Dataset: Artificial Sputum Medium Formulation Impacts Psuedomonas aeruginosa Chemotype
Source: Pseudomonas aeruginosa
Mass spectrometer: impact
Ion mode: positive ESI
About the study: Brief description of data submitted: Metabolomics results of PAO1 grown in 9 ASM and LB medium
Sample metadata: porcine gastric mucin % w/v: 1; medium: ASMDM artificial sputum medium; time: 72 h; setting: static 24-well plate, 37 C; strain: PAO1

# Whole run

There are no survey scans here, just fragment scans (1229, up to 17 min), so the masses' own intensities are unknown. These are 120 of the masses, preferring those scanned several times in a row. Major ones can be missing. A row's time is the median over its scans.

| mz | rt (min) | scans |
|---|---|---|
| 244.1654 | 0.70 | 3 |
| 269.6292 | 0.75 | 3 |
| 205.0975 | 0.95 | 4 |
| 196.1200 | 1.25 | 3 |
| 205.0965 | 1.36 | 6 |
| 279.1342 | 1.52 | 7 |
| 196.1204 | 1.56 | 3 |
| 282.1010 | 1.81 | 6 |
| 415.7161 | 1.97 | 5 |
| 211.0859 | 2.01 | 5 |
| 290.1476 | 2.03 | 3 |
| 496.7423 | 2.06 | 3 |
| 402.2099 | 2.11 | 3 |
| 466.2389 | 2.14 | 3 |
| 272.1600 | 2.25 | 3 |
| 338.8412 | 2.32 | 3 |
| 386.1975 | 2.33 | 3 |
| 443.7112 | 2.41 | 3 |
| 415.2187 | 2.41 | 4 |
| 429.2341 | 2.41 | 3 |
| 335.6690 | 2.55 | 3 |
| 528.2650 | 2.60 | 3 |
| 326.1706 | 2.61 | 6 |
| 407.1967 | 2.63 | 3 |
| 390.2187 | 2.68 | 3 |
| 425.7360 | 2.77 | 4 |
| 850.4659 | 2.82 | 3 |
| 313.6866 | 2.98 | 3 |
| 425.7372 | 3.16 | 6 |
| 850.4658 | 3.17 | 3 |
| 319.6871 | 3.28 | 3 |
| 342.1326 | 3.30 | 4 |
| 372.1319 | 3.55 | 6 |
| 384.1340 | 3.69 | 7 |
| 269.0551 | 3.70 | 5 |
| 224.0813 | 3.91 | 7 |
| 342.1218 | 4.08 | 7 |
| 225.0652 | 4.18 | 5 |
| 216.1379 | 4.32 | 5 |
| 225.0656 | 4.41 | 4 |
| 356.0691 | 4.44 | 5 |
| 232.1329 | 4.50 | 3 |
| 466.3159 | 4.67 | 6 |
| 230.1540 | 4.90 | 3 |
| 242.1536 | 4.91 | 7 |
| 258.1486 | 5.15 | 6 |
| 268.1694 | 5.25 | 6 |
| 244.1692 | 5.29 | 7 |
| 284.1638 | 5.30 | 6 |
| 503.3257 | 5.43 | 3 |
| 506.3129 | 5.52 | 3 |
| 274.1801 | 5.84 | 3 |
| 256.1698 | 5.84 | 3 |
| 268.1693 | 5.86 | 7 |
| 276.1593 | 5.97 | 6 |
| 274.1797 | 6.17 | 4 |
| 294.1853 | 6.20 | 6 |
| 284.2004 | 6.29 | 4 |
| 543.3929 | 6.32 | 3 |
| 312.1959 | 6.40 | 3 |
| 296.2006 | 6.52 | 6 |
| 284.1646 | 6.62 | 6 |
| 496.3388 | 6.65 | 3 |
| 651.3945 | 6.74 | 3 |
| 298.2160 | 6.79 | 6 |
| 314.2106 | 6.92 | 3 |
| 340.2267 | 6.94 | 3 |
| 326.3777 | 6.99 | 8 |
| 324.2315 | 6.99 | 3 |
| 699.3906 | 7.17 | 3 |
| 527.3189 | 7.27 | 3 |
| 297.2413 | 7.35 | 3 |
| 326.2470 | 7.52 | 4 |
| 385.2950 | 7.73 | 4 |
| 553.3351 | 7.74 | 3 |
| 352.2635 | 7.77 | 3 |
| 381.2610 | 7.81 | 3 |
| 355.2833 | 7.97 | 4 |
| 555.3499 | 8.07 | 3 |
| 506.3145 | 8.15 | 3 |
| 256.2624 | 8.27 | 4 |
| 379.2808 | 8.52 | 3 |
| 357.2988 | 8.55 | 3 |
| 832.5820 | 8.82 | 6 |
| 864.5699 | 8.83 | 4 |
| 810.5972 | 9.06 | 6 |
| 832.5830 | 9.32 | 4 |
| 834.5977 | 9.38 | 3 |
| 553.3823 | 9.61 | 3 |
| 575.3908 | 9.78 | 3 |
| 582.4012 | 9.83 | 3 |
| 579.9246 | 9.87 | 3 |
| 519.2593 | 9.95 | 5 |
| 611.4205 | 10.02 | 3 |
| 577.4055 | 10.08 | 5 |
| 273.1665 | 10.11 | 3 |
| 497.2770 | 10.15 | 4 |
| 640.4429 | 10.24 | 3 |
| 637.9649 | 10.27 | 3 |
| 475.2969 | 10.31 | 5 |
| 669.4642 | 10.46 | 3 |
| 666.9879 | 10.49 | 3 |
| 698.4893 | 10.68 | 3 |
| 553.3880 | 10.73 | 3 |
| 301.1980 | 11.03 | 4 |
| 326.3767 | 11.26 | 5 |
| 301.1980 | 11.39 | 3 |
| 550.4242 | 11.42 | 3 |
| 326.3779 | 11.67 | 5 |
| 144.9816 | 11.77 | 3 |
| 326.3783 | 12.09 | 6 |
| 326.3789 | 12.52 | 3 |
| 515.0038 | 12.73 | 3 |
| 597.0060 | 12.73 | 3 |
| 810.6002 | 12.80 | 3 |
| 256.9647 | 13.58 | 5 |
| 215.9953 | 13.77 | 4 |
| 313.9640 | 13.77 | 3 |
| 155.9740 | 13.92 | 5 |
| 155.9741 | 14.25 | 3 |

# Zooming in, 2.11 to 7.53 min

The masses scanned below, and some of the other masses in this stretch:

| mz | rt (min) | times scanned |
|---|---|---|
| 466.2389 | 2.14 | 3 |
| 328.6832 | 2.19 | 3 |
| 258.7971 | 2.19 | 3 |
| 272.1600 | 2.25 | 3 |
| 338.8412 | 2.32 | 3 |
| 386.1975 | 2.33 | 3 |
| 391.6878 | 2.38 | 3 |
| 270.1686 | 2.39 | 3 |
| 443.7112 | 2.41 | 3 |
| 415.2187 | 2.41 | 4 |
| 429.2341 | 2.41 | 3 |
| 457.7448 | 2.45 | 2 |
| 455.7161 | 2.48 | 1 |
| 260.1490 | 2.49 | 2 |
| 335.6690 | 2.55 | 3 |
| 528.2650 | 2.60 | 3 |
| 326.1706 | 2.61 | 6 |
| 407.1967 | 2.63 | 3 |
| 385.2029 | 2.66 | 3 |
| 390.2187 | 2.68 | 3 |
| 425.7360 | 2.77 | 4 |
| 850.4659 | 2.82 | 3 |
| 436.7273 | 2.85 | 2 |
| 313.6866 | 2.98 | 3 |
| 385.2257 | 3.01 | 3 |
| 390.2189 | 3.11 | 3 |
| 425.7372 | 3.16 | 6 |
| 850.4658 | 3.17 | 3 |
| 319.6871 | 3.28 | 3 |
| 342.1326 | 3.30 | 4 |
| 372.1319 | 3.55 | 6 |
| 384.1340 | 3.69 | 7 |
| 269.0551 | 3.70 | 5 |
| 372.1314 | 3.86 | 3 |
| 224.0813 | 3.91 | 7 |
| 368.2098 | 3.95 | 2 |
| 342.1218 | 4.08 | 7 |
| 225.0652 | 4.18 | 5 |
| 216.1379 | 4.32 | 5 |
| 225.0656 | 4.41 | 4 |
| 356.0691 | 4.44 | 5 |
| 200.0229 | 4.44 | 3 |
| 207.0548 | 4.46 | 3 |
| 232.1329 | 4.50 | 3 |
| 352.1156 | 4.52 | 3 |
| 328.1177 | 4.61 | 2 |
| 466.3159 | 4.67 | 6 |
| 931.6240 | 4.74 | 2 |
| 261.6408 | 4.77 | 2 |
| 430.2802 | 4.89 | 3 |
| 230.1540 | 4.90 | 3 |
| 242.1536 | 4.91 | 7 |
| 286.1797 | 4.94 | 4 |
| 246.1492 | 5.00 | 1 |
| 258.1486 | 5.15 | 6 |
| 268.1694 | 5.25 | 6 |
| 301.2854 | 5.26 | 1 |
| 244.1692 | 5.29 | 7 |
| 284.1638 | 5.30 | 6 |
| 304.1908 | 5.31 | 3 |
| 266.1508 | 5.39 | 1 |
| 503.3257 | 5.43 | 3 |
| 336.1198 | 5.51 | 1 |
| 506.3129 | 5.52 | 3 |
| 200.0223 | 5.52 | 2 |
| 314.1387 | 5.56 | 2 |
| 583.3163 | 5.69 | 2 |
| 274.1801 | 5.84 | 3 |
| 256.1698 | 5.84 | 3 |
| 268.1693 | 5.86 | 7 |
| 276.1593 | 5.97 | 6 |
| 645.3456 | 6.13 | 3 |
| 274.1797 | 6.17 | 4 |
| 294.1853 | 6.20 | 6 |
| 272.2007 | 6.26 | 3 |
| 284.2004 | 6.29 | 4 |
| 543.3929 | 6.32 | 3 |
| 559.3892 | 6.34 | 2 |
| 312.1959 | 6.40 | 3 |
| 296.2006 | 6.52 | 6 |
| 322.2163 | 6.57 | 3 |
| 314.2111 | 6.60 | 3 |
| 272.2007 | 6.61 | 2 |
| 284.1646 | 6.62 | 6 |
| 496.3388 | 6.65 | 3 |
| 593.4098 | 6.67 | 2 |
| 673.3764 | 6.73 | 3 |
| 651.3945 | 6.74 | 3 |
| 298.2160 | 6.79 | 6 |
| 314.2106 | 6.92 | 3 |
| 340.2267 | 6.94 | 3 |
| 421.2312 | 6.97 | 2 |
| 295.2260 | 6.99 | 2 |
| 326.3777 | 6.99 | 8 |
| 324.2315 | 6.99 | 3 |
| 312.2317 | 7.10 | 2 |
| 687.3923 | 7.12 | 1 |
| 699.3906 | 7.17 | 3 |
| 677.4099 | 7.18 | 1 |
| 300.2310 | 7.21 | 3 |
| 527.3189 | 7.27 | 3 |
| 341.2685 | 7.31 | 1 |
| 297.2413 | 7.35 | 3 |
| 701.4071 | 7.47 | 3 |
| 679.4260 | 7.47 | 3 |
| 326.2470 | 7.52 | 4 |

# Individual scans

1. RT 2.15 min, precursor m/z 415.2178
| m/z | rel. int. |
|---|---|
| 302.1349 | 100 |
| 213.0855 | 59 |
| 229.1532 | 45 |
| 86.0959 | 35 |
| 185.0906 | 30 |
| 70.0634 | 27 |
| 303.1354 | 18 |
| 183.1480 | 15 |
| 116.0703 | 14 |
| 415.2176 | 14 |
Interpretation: Ion C18H31N4O7+, likely [M+H]+ of C18H30N4O7; structure open. Confidence 0.90.
Candidates for C18H30N4O7 [M+H]+, with the chance of each:
  CCC(C)C(N)C(=O)N1CCCC1C(=O)NC(CC(=O)O)C(=O)NC(C)C(=O)O (in silico) (11%)
  CC(C)CC(N)C(=O)N1CCCC1C(=O)NC(CC(=O)O)C(=O)NC(C)C(=O)O (in silico) (6%)
  not listed (83%)
Fragment ions:
  86.0959: C5H12N+
  116.0703: C5H10NO2+
  183.1480: C10H19N2O+
  185.0906: C8H13N2O3+
  213.0855: C9H13N2O4+
  229.1532: C11H21N2O3+
  415.2176: precursor

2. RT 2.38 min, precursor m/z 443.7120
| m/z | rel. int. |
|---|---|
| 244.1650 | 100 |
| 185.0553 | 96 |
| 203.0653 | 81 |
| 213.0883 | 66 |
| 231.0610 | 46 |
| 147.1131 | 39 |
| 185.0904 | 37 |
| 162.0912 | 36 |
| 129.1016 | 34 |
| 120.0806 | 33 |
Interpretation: Fragments with one fitting formula: 120.0806 C8H10N+. No confident formula. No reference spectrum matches.

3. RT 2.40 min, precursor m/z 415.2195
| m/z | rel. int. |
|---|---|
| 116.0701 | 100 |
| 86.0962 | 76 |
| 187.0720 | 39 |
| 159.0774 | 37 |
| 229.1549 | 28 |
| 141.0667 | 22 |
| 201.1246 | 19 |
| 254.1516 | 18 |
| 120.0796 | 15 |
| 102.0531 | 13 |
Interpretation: Ion C18H31N4O7+, likely [M+H]+ of C18H30N4O7; structure open. A better scan would help confirm this. Confidence 0.71.
Fragment ions:
  86.0962: C5H12N+
  116.0701: C5H10NO2+
  120.0796: C8H10N+
  159.0774: C9H9N3+•
  201.1246: C12H15N3+•
  229.1549: C11H21N2O3+

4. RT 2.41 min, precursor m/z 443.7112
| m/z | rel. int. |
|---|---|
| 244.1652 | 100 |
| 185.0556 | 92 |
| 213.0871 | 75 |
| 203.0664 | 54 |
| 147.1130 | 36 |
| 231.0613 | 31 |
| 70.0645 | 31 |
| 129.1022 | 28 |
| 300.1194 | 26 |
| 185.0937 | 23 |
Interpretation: Fragments with one fitting formula: 129.1022 C6H13N2O+, 70.0645 C4H8N+. No confident formula. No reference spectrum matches.

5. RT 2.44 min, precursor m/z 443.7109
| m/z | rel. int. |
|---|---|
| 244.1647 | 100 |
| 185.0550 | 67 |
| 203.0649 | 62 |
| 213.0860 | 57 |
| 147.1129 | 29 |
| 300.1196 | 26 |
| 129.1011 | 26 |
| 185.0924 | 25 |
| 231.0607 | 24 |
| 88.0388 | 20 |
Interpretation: Fragments with one fitting formula: 88.0388 C3H6NO2+. No confident formula. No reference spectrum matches.

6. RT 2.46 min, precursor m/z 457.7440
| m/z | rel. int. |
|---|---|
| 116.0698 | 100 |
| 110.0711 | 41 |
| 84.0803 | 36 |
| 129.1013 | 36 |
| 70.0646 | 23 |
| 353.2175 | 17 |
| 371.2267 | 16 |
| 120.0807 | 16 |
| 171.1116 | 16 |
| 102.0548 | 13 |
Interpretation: Fragments with one fitting formula: 120.0807 C8H10N+, 116.0698 C5H10NO2+, 102.0548 C4H8NO2+, 84.0803 C5H10N+, 70.0646 C4H8N+. No confident formula. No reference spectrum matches.

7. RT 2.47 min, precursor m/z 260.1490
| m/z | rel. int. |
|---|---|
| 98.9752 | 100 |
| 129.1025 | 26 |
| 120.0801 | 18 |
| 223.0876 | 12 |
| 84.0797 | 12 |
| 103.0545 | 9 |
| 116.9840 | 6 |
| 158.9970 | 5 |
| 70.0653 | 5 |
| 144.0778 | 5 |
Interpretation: Best ion formula, uncertain: C12H22NO5+. This spectrum alone may not be enough to confirm it. Some main peaks are unassigned, so the spectrum may be mixed.

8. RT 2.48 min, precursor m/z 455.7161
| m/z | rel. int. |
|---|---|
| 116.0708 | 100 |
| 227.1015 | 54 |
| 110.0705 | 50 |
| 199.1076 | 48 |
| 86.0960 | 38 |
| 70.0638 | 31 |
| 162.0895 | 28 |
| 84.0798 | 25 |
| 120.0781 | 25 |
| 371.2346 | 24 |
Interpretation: Fragments with one fitting formula: 116.0708 C5H10NO2+, 110.0705 C5H8N3+, 86.0960 C5H12N+, 84.0798 C5H10N+, 70.0638 C4H8N+. No confident formula. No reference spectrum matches.

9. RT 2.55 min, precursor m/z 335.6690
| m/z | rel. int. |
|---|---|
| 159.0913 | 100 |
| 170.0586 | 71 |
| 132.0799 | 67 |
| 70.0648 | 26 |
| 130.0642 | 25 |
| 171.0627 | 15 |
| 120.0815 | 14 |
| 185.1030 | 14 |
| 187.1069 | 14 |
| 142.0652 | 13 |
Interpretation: Fragments with one fitting formula: 132.0799 C9H10N+, 130.0642 C9H8N+, 70.0648 C4H8N+. No confident formula. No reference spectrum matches.

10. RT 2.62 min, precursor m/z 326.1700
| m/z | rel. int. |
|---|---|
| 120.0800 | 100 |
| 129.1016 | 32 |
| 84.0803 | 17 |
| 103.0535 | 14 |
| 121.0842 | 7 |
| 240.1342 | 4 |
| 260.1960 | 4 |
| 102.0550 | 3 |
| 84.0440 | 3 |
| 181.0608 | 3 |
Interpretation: Fragments with one fitting formula: 120.0800 C8H10N+, 103.0535 C8H7+, 84.0803 C5H10N+. Tentative formulas, best first: C15H24N3O5+ 0.36. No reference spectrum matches.

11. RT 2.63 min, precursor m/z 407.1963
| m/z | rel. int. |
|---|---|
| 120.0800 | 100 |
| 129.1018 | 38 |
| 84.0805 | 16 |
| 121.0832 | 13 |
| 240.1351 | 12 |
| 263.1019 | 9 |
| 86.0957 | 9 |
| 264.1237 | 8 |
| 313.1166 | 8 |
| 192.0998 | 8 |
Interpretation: Fragments with one fitting formula: 120.0800 C8H10N+, 86.0957 C5H12N+, 84.0805 C5H10N+. No confident formula. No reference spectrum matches.

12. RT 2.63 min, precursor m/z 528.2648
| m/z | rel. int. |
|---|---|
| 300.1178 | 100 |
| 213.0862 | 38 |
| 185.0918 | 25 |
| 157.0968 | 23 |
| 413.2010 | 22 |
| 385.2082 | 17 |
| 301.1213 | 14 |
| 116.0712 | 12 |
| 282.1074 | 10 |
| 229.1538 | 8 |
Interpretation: Ion C23H38N5O9+, likely [M+H]+ of C23H37N5O9; structure open. Confidence 0.80.
Fragment ions:
  116.0712: C5H10NO2+
  157.0968: C7H13N2O2+
  185.0918: C8H13N2O3+
  213.0862: C9H13N2O4+
  229.1538: C11H21N2O3+
  282.1074: C12H16N3O5+
  300.1178: C12H18N3O6+
  413.2010: C18H29N4O7+

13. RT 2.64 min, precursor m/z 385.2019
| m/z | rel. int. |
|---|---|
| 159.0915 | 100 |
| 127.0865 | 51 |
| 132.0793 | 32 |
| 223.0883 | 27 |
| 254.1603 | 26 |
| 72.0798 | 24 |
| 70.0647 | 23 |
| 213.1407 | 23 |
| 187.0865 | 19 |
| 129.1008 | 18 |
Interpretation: Fragments with one fitting formula: 127.0865 C6H11N2O+, 72.0798 C4H10N+, 70.0647 C4H8N+. No confident formula. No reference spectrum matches.

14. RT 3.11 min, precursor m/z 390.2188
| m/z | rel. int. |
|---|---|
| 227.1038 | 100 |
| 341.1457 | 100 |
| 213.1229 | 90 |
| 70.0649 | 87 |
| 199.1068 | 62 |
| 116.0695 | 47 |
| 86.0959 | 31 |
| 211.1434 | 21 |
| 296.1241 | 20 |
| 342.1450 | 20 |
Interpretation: Fragments with one fitting formula: 116.0695 C5H10NO2+, 86.0959 C5H12N+, 70.0649 C4H8N+. No confident formula. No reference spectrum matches.

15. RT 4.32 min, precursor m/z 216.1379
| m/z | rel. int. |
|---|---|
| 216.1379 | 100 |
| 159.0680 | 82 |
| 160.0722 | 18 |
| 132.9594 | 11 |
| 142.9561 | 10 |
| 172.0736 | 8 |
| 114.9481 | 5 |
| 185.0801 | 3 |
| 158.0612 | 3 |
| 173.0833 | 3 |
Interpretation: [M+H]+ of C14H17NO; best candidate, uncertain: Pseudane V, CCCCCc1cc(=O)c2ccccc2[nH]1. A better scan would help confirm this. Confidence 0.55.
Candidates for C14H17NO [M+H]+, with the chance of each:
  Pseudane V, CCCCCc1cc(=O)c2ccccc2[nH]1 (55%)
  2-isopentylquinoline-4-one, CC(C)CCc1cc(=O)c2ccccc2[nH]1 (7%)
  not listed (38%)
Fragment ions:
  159.0680: C10H9NO+•
  216.1379: precursor

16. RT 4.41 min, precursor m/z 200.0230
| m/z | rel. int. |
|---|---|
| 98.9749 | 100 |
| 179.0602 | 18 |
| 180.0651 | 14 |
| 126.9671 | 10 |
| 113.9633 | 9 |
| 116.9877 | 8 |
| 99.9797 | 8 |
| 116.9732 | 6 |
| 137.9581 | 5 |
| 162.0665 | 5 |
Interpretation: Likely inorganic or metal-containing ion. Confidence 0.80.

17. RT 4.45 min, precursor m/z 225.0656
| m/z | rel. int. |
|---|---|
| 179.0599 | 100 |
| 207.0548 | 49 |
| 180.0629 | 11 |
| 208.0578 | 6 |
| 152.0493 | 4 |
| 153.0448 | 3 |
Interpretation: [M+H]+ of phenazine-1-carboxylic acid (C13H8N2O2); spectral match. O=C(O)c1cccc2nc3ccccc3nc12.
Fragment ions:
  152.0493: C11H6N+ (loss of C2H3NO2)
  179.0599: C12H7N2+ (loss of CH2O2)
  207.0548: C13H7N2O+ (loss of H2O)

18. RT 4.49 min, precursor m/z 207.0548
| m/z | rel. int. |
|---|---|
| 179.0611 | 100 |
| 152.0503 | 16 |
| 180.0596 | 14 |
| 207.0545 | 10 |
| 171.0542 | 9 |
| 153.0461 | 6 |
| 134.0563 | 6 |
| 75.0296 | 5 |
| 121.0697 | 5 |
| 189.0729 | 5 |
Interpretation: Appears at about the same time as scan 17, and the two masses fit one molecule, C13H8N2O2, as [M+H]+ there and [M+H-H2O]+ here. The ion is then C13H7N2O+.

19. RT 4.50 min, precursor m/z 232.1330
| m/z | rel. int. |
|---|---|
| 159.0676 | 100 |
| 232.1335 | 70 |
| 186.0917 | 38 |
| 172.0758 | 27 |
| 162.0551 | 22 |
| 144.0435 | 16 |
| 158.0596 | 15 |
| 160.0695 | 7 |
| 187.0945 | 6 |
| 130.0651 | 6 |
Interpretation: [M+H]+ of C14H17NO2; best candidate, uncertain: 1-hydroxy-2-pentylquinolin-4-one, CCCCCc1cc(=O)c2ccccc2n1O. Confidence 0.59.
Candidates for C14H17NO2 [M+H]+, with the chance of each:
  1-hydroxy-2-pentylquinolin-4-one, CCCCCc1cc(=O)c2ccccc2n1O (59%)
  not listed (41%)
Fragment ions:
  130.0651: C9H8N+
  144.0435: C9H6NO+ (loss of C5H12O)
  158.0596: C10H8NO+ (loss of C4H10O)
  159.0676: C10H9NO+•
  162.0551: C9H8NO2+ (loss of C5H10)
  172.0758: C11H10NO+ (loss of C3H8O)
  186.0917: C12H12NO+ (loss of C2H6O)
  232.1335: precursor

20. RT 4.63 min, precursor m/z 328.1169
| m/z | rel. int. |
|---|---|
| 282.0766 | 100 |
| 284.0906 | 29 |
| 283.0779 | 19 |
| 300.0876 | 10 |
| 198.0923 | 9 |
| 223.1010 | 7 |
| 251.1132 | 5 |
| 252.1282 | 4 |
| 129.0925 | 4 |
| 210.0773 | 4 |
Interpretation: The ion is C18H18NO5+. A better scan would help confirm this. Confidence 0.91.
Fragment ions:
  282.0766: C16H12NO4+ (loss of C2H6O)
  284.0906: C16H14NO4+ (loss of C2H4O)
  300.0876: C16H14NO5+ (loss of C2H4)

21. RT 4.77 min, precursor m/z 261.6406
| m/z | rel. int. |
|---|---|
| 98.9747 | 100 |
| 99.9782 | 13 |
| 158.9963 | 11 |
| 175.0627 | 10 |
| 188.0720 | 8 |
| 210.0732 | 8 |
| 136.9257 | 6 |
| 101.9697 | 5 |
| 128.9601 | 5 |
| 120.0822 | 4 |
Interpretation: Likely inorganic or metal-containing ion. A better scan would help confirm this. Confidence 0.78.

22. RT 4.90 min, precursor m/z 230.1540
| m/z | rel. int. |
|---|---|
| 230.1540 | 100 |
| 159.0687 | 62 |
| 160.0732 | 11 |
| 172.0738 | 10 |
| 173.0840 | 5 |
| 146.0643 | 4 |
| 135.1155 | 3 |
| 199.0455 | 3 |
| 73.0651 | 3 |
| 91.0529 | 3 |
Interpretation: The ion is C15H20NO+. A better scan would help confirm this.

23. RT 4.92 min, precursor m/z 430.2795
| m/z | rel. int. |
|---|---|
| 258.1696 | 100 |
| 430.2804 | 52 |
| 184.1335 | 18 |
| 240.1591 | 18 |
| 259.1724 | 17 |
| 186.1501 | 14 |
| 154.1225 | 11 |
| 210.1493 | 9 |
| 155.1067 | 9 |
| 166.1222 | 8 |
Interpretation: Best ion formula, uncertain: C23H36N5O3+. A better scan would help confirm this. Confidence 0.73.
Fragment ions:
  154.1225: C9H16NO+
  155.1067: C9H15O2+
  166.1222: C10H16NO+
  184.1335: C10H18NO2+
  210.1493: C12H20NO2+
  240.1591: C13H22NO3+
  258.1696: C14H20N5+
  430.2804: precursor

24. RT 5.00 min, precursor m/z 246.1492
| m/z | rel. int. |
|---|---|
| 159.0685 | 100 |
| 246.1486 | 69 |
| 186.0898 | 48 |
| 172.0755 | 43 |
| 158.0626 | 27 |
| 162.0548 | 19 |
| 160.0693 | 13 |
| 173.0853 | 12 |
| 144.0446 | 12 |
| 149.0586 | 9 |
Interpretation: Best ion formula, uncertain: C15H20NO2+. A better scan would help confirm this.

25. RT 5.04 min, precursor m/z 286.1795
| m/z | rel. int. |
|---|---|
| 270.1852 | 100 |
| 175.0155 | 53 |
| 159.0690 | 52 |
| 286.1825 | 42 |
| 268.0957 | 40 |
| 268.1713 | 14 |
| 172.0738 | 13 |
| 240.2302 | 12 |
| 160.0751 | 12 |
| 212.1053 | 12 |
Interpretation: Best ion formula, uncertain: C18H24NO2+. A better scan would help confirm this.

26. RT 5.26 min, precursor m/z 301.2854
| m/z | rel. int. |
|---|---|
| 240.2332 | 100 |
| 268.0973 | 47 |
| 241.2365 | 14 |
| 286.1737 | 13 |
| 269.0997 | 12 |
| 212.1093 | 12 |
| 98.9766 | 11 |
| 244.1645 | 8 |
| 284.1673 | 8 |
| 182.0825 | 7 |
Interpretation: The ion is C17H37N2O2+. A better scan would help confirm this. Some main peaks are unassigned, so the spectrum may be mixed.

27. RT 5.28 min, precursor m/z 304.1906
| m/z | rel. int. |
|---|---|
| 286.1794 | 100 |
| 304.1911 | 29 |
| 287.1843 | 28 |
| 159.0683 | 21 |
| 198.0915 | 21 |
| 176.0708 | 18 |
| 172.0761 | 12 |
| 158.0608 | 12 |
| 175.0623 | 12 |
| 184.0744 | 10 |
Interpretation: Best ion formula, uncertain: C18H26NO3+. Confidence 0.61.
Fragment ions:
  159.0683: C10H9NO+•
  172.0761: C11H10NO+
  175.0623: C10H9NO2+•
  176.0708: C10H10NO2+
  286.1794: C18H24NO2+ (loss of H2O)
  304.1911: precursor

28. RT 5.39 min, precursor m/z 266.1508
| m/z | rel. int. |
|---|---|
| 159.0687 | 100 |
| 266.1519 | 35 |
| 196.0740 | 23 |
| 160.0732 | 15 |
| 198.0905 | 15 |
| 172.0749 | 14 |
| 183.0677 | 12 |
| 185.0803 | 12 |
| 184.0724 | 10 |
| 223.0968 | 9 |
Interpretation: The ion is C16H21NNaO+. This ion alone may not settle the call.

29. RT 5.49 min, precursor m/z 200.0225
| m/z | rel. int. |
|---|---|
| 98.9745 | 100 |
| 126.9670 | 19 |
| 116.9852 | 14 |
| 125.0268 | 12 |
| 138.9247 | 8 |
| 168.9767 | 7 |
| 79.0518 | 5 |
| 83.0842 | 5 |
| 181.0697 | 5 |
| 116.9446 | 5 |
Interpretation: Likely inorganic or metal-containing ion. Confidence 0.80.

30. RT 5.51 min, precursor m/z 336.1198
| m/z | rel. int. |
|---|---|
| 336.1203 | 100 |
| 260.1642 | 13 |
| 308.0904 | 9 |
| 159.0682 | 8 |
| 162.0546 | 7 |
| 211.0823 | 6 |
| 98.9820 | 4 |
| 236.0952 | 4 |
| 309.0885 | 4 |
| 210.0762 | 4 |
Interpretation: Best ion formula, uncertain: C18H19NNaO4+. A better scan would help confirm this.

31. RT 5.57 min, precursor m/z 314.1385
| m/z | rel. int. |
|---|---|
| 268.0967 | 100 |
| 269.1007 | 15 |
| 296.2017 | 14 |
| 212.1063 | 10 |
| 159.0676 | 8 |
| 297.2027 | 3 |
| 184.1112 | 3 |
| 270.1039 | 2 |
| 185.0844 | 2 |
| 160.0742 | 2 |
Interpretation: [M+H]+ of C18H19NO4, probably Coumarin 314, CCOC(=O)c1cc2cc3c4c(c2oc1=O)CCCN4CCC3. Confidence 0.86.
Candidates for C18H19NO4 [M+H]+, with the chance of each:
  Coumarin 314, CCOC(=O)c1cc2cc3c4c(c2oc1=O)CCCN4CCC3 (86%)
  not listed (14%)
Fragment ions:
  212.1063: C14H14NO+
  268.0967: C16H14NO3+ (loss of C2H6O)

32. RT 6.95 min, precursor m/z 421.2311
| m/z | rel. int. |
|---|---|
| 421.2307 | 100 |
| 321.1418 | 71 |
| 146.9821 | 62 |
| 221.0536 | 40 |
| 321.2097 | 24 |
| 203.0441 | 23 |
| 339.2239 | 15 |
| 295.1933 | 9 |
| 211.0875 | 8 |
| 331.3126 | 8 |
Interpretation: [M+Na]+ of C18H39O7P; best candidate, uncertain: Tri(butoxyethyl)phosphate, CCCCOCCOP(=O)(OCCOCCCC)OCCOCCCC. Confidence 0.58. Class: Organic phosphoric acids and derivatives.
Candidates for C18H39O7P [M+Na]+, with the chance of each:
  Tri(butoxyethyl)phosphate, CCCCOCCOP(=O)(OCCOCCCC)OCCOCCCC (65%)
  not listed (35%)
Fragment ions:
  146.9821: C2H5NaO4P+
  203.0441: C6H13NaO4P+
  221.0536: C6H15NaO5P+
  321.1418: C12H27NaO6P+
  421.2307: precursor

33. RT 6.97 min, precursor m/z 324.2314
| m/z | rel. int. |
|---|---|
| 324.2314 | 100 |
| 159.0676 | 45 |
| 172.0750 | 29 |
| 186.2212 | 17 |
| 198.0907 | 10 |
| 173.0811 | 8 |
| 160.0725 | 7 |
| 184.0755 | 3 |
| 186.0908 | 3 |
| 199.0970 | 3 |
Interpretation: Best ion formula, uncertain: C22H30NO+. Confidence 0.67.
Fragment ions:
  159.0676: C10H9NO+•
  172.0750: C11H10NO+
  184.0755: C12H10NO+
  186.0908: C12H12NO+
  198.0907: C13H12NO+
  324.2314: precursor

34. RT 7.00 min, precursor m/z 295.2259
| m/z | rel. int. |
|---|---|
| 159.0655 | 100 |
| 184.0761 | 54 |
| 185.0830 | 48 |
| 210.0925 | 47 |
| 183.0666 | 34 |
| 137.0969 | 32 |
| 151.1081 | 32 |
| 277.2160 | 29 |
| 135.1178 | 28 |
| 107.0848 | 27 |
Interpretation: Precursor loses H2O to 277.2160. Fragments with one fitting formula: 107.0848 C8H11+. No confident formula. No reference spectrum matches.

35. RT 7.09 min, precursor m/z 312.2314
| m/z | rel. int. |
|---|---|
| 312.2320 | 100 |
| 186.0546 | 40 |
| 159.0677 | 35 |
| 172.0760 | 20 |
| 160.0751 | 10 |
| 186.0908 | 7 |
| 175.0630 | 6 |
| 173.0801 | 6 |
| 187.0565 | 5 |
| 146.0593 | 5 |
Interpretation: Ion C21H30NO+, likely [M+H]+ of C21H29NO; structure open. Confidence 0.75. Class: Quinolines and derivatives.
Candidates for C21H29NO [M+H]+, with the chance of each:
  CCCCCCCCC=CCCc1cc(=O)c2ccccc2[nH]1 (in silico) (8%)
  2-(3'-(2'-hexylcyclopropyl)propyl)-4-hydroxyquinoline, CCCCCCC1CC1CCCc1cc(=O)c2ccccc2[nH]1 (8%)
  not listed (84%)
Fragment ions:
  146.0593: C9H8NO+
  159.0677: C10H9NO+•
  160.0751: C10H10NO+
  172.0760: C11H10NO+
  186.0908: C12H12NO+
  312.2320: precursor

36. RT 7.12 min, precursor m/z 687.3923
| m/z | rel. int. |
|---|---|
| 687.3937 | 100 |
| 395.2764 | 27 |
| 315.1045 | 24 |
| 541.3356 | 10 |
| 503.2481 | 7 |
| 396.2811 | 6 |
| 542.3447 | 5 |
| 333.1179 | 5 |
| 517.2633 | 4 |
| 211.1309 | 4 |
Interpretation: Ion C33H60NaO13+, likely [M+Na]+ of C33H60O13; structure open. Confidence 0.84.
Candidates for C33H60O13 [M+Na]+, with the chance of each:
  CCCCCCCCC(CC(=O)O)OC(=O)CC(CCCCCCC)OC1OC(C)C(O)C(O)C1OC1OC(C)C(O)C(O)C1O (in silico) (8%)
  CCCCCCCC(CC(=O)OC)OC(=O)CC(CCCCCCC)OC1OC(C)C(O)C(O)C1OC1OC(C)C(O)C(O)C1O (in silico) (3%)
  not listed (89%)
Fragment ions:
  333.1179: C14H21O9+
  503.2481: C24H39O11+
  542.3447: C29H50O9+•
  687.3937: precursor

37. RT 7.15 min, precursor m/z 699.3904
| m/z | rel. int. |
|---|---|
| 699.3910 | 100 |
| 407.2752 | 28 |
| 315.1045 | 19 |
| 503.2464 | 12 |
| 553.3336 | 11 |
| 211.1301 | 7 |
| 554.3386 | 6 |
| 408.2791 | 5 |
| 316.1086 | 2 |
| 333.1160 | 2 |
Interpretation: Ion C34H60NaO13+, likely [M+Na]+ of C34H60O13; structure open. Confidence 0.99.
Candidates for C34H60O13 [M+Na]+, with the chance of each:
  CCCCCCCC=CC(CC(=O)O)OC(=O)CC(CCCCCCC)OC1OC(C)C(O)C(O)C1OC1OC(C)C(O)C(O)C1O (in silico) (12%)
  not listed (88%)
Fragment ions:
  211.1301: C10H20NaO3+
  553.3336: C28H50NaO9+
  699.3910: precursor

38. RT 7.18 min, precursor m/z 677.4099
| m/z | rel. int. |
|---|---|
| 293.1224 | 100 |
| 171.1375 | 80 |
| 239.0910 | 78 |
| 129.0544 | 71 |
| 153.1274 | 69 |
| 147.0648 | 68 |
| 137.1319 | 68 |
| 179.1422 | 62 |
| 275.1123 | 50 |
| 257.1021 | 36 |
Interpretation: Elutes with scan 37, and the two masses fit one molecule, C34H60O13, as [M+Na]+ there and [M+H]+ here. The ion is then C34H61O13+.
Candidates for C34H60O13 [M+H]+, with the chance of each:
  CCCCCCCC=CC(CC(=O)O)OC(=O)CC(CCCCCCC)OC1OC(C)C(O)C(O)C1OC1OC(C)C(O)C(O)C1O (in silico) (10%)
  CCCCCC=CCCC(CC(=O)OC(CCCCCCC)CC(=O)O)OC1OC(C)C(O)C(O)C1OC1OC(C)C(O)C(O)C1O (3%)
  not listed (87%)
Fragment ions:
  129.0544: C6H9O3+
  137.1319: C10H17+
  147.0648: C6H11O4+
  153.1274: C10H17O+
  171.1375: C10H19O2+
  179.1422: C12H19O+
  239.0910: C12H15O5+
  257.1021: C12H17O6+
  275.1123: C12H19O7+
  293.1224: C12H21O8+

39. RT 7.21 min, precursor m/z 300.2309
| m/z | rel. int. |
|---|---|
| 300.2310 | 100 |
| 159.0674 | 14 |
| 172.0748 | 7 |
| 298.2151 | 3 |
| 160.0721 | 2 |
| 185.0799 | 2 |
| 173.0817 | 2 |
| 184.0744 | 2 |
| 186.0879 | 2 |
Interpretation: Tentatively 2-Undecyl-4(1H)-quinolinone, CCCCCCCCCCCc1cc(=O)c2ccccc2[nH]1 or a related isomer (C20H29NO, [M+H]+). Confidence 0.68.
Fragment ions:
  159.0674: C10H9NO+•
  172.0748: C11H10NO+
  173.0817: C11H11NO+•
  300.2310: precursor

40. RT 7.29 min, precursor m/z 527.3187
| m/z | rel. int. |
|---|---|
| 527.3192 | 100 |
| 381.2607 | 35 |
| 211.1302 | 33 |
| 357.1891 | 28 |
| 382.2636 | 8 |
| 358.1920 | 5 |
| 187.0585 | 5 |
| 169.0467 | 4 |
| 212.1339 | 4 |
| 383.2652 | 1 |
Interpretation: [M+Na]+ of C26H48O9; probably Rha-C10-C10, CCCCCCCC(CC(=O)O)OC(=O)CC(CCCCCCC)OC1OC(C)C(O)C(O)C1O or a near isomer. Confidence 0.81. Class: Fatty Acyls.
Fragment ions:
  169.0467: C6H10NaO4+
  187.0585: C8H11O5+
  211.1302: C10H20NaO3+
  381.2607: C20H38NaO5+
  527.3192: precursor

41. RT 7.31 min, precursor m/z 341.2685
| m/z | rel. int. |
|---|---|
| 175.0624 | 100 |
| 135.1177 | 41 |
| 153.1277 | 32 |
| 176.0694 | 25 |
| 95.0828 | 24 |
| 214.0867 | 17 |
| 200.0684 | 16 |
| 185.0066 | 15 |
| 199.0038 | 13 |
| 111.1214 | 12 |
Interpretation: Best ion formula, uncertain: C20H37O4+. Some main peaks are unassigned, so the spectrum may be mixed.

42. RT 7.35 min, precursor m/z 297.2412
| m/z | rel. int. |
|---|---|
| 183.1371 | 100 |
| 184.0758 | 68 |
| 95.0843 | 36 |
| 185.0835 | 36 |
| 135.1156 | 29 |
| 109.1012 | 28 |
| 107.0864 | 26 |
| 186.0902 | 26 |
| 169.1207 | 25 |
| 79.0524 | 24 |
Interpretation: Fragments with one fitting formula: 135.1156 C10H15+, 109.1012 C8H13+. No confident formula. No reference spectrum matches.

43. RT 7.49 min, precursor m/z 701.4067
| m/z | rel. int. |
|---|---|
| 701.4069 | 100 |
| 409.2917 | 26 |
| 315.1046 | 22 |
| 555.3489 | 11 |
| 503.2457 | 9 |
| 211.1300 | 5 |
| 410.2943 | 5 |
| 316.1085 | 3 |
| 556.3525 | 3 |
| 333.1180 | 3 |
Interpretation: Tentatively CCCCCCCCCC(CC(=O)O)OC(=O)CC(CCCCCCC)OC1OC(C)C(O)C(O)C1OC1OC(C)C(O)C(O)C1O or a related isomer (C34H62O13, [M+Na]+). Confidence 0.52.
Candidates for C34H62O13 [M+Na]+, with the chance of each:
  CCCCCCCCCC(CC(=O)O)OC(=O)CC(CCCCCCC)OC1OC(C)C(O)C(O)C1OC1OC(C)C(O)C(O)C1O (38%)
  not listed (62%)
Fragment ions:
  211.1300: C10H20NaO3+
  333.1180: C14H21O9+
  555.3489: C28H52NaO9+
  701.4069: precursor

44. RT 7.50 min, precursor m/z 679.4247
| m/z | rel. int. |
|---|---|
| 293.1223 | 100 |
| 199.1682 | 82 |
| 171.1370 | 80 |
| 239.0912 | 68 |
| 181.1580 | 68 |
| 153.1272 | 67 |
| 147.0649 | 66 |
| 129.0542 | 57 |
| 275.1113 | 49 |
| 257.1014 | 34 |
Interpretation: Elutes with scan 43, and the two masses fit one molecule, C34H62O13, as [M+Na]+ there and [M+H]+ here. Without that clue: Tentatively CCCCCCCCCC(CC(=O)OC(CCCCCCC)CC(=O)O)OC1OC(C)C(O)C(O)C1OC1OC(C)C(O)C(O)C1O or a related isomer (C34H62O13, [M+H]+). Confidence 0.52.
Candidates for C34H62O13 [M+H]+, with the chance of each:
  CCCCCCCCCC(CC(=O)OC(CCCCCCC)CC(=O)O)OC1OC(C)C(O)C(O)C1OC1OC(C)C(O)C(O)C1O (18%)
  CCCCCCCCCC(CC(=O)O)OC(=O)CC(CCCCCCC)OC1OC(C)C(O)C(O)C1OC1OC(C)C(O)C(O)C1O (14%)
  not listed (68%)
Fragment ions:
  129.0542: C6H9O3+
  147.0649: C6H11O4+
  153.1272: C10H17O+
  171.1370: C10H19O2+
  181.1580: C12H21O+
  199.1682: C12H23O2+
  239.0912: C12H15O5+
  257.1014: C12H17O6+
  275.1113: C12H19O7+
  293.1223: C12H21O8+

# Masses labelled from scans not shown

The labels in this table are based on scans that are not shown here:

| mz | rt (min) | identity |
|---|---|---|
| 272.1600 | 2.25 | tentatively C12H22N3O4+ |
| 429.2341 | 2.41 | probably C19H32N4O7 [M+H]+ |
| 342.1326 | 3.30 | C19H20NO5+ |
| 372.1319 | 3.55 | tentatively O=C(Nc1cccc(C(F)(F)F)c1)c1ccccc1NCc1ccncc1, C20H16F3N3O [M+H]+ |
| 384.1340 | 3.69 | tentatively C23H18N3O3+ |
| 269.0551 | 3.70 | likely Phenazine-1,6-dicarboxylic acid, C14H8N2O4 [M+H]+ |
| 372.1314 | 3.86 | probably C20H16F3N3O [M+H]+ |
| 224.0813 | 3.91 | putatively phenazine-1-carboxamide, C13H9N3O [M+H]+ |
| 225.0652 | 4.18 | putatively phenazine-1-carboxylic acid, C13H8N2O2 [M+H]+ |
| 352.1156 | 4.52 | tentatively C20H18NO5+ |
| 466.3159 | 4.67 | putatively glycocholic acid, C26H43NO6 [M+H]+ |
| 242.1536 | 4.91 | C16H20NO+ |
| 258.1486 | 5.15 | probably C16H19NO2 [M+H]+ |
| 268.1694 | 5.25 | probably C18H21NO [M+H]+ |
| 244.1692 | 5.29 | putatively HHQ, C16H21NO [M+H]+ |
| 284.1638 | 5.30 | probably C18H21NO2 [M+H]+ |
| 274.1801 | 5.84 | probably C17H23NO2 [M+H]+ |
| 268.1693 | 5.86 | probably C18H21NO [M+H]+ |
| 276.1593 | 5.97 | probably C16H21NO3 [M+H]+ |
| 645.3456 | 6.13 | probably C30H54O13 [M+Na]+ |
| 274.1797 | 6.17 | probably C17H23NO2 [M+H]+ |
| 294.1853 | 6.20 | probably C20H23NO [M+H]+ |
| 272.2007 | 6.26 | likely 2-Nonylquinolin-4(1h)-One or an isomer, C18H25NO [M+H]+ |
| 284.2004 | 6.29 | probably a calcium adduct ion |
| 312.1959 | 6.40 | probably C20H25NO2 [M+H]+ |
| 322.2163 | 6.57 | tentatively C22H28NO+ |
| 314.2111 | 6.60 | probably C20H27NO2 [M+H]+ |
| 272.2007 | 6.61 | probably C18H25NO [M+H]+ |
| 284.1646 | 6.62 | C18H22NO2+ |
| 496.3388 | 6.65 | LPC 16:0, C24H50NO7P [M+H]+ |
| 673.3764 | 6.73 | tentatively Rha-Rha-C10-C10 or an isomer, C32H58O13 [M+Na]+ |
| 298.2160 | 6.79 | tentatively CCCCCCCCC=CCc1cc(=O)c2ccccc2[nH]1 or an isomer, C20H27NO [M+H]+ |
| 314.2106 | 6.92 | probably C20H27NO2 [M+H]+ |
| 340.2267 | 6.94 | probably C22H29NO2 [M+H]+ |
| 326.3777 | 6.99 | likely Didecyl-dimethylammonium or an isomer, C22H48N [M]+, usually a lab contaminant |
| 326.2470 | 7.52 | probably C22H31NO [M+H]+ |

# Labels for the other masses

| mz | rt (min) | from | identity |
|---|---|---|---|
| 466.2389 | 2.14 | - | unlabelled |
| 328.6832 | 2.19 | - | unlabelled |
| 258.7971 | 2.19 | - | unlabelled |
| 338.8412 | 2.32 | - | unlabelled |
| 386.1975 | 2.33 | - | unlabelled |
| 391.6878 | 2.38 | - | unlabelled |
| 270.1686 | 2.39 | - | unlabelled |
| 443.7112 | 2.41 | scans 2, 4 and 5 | unlabelled |
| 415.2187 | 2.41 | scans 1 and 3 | probably C18H30N4O7 [M+H]+ |
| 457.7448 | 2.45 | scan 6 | unlabelled |
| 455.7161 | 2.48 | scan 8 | unlabelled |
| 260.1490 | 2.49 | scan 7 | tentatively C12H22NO5+ (the spectrum may be mixed) |
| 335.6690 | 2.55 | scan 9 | unlabelled |
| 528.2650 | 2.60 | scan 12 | probably C23H37N5O9 [M+H]+ |
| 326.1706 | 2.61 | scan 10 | unlabelled |
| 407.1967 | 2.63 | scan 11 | unlabelled |
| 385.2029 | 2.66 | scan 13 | unlabelled |
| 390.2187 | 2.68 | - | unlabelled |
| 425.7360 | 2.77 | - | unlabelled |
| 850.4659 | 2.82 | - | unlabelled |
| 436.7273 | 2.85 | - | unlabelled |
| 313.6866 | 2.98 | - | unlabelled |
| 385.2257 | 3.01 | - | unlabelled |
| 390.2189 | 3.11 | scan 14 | unlabelled |
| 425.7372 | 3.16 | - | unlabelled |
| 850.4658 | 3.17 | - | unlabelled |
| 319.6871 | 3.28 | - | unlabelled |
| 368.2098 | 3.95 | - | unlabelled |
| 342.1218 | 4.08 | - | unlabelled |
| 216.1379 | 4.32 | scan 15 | tentatively Pseudane V, C14H17NO [M+H]+ |
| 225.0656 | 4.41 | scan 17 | putatively phenazine-1-carboxylic acid, C13H8N2O2 [M+H]+ |
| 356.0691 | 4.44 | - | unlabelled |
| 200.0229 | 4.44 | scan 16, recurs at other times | probably an inorganic or metal-containing ion (perhaps background, or a peak's tail) |
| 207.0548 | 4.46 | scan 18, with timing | probably [M+H-H2O]+ of the molecule that gives 225.0656 (putatively phenazine-1-carboxylic acid) |
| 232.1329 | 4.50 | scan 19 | tentatively 1-hydroxy-2-pentylquinolin-4-one, C14H17NO2 [M+H]+ |
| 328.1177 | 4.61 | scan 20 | probably C18H18NO5+ |
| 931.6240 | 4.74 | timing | probably [2M+H]+ of the molecule that gives 466.3159 (putatively glycocholic acid) |
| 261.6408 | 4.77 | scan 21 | probably an inorganic or metal-containing ion |
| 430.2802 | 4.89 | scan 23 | tentatively C23H36N5O3+ |
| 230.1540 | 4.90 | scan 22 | probably C15H20NO+ |
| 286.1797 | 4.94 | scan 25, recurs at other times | tentatively C18H24NO2+ (perhaps background, or a peak's tail) |
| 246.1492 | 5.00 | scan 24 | tentatively C15H20NO2+ |
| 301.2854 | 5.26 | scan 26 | probably C17H37N2O2+ (the spectrum may be mixed) |
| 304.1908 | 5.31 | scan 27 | tentatively C18H26NO3+ |
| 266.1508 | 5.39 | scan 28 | probably C16H21NNaO+ |
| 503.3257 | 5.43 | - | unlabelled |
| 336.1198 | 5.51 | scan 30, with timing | probably [M+Na]+ of the molecule that gives 314.1387 (likely Coumarin 314), usually a lab contaminant |
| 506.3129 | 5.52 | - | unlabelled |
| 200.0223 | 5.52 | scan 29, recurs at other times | probably an inorganic or metal-containing ion (perhaps background, or a peak's tail) |
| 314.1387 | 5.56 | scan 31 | likely Coumarin 314, C18H19NO4 [M+H]+, usually a lab contaminant |
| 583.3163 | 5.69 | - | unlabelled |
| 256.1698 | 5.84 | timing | probably [M+H-H2O]+ of the molecule that gives 274.1801 (C17H23NO2) |
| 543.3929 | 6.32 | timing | probably [2M+H]+ of the molecule that gives 272.2007 (likely 2-Nonylquinolin-4(1h)-One or an isomer) |
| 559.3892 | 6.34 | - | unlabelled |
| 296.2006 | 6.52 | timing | probably [M+H-H2O]+ of the molecule that gives 314.2111 (C20H27NO2) |
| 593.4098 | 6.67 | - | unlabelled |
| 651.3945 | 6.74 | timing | probably [M+H]+ of the molecule that gives 673.3764 (tentatively Rha-Rha-C10-C10 or an isomer) |
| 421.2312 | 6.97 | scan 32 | tentatively Tri(butoxyethyl)phosphate, C18H39O7P [M+Na]+, usually a lab contaminant |
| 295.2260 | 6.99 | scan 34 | unlabelled |
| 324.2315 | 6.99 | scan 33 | tentatively C22H30NO+ |
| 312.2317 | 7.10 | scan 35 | probably C21H29NO [M+H]+ |
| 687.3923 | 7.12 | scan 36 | probably C33H60O13 [M+Na]+ |
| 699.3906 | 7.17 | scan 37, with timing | probably [M+Na]+ of the molecule that gives 677.4099 (C34H60O13) |
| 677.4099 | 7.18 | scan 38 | probably C34H60O13 [M+H]+ |
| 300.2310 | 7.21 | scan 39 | tentatively 2-Undecyl-4(1H)-quinolinone or an isomer, C20H29NO [M+H]+ |
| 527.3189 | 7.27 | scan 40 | likely Rha-C10-C10 or an isomer, C26H48O9 [M+Na]+ |
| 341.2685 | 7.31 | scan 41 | tentatively C20H37O4+ (the spectrum may be mixed) |
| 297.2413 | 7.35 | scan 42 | unlabelled |
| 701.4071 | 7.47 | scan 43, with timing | tentatively CCCCCCCCCC(CC(=O)O)OC(=O)CC(CCCCCCC)OC1OC(C)C(O)C(O)C1OC1OC(C)C(O)C(O)C1O or an isomer, C34H62O13 [M+Na]+, though it may just be [M+Na]+ of the molecule that gives 679.4260 (C34H62O13) |
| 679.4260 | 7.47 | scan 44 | tentatively CCCCCCCCCC(CC(=O)OC(CCCCCCC)CC(=O)O)OC1OC(C)C(O)C(O)C1OC1OC(C)C(O)C(O)C1O or an isomer, C34H62O13 [M+H]+ |

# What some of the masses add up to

- At 4.41 min, 2 masses probably come from one molecule, putatively phenazine-1-carboxylic acid (C13H8N2O2): 225.0656 [M+H]+ and 207.0548 [M+H-H2O]+.
- At 4.67 min, 2 masses probably come from one molecule, putatively glycocholic acid (C26H43NO6): 466.3159 [M+H]+ and 931.6240 [2M+H]+.
- At 5.56 min, 2 masses probably come from one molecule, likely Coumarin 314 (C18H19NO4), usually a lab contaminant: 314.1387 [M+H]+ and 336.1198 [M+Na]+.
- At 5.84 min, 2 masses probably come from one molecule, C17H23NO2: 274.1801 [M+H]+ and 256.1698 [M+H-H2O]+.
- At 6.26 min, 2 masses probably come from one molecule, likely 2-Nonylquinolin-4(1h)-One or an isomer (C18H25NO): 272.2007 [M+H]+ and 543.3929 [2M+H]+.
- At 6.60 min, 2 masses probably come from one molecule, C20H27NO2: 314.2111 [M+H]+ and 296.2006 [M+H-H2O]+.
- At 6.73 min, 2 masses probably come from one molecule, tentatively Rha-Rha-C10-C10 or an isomer (C32H58O13): 673.3764 [M+Na]+ and 651.3945 [M+H]+.
- At 7.18 min, 2 masses probably come from one molecule, C34H60O13: 677.4099 [M+H]+ and 699.3906 [M+Na]+.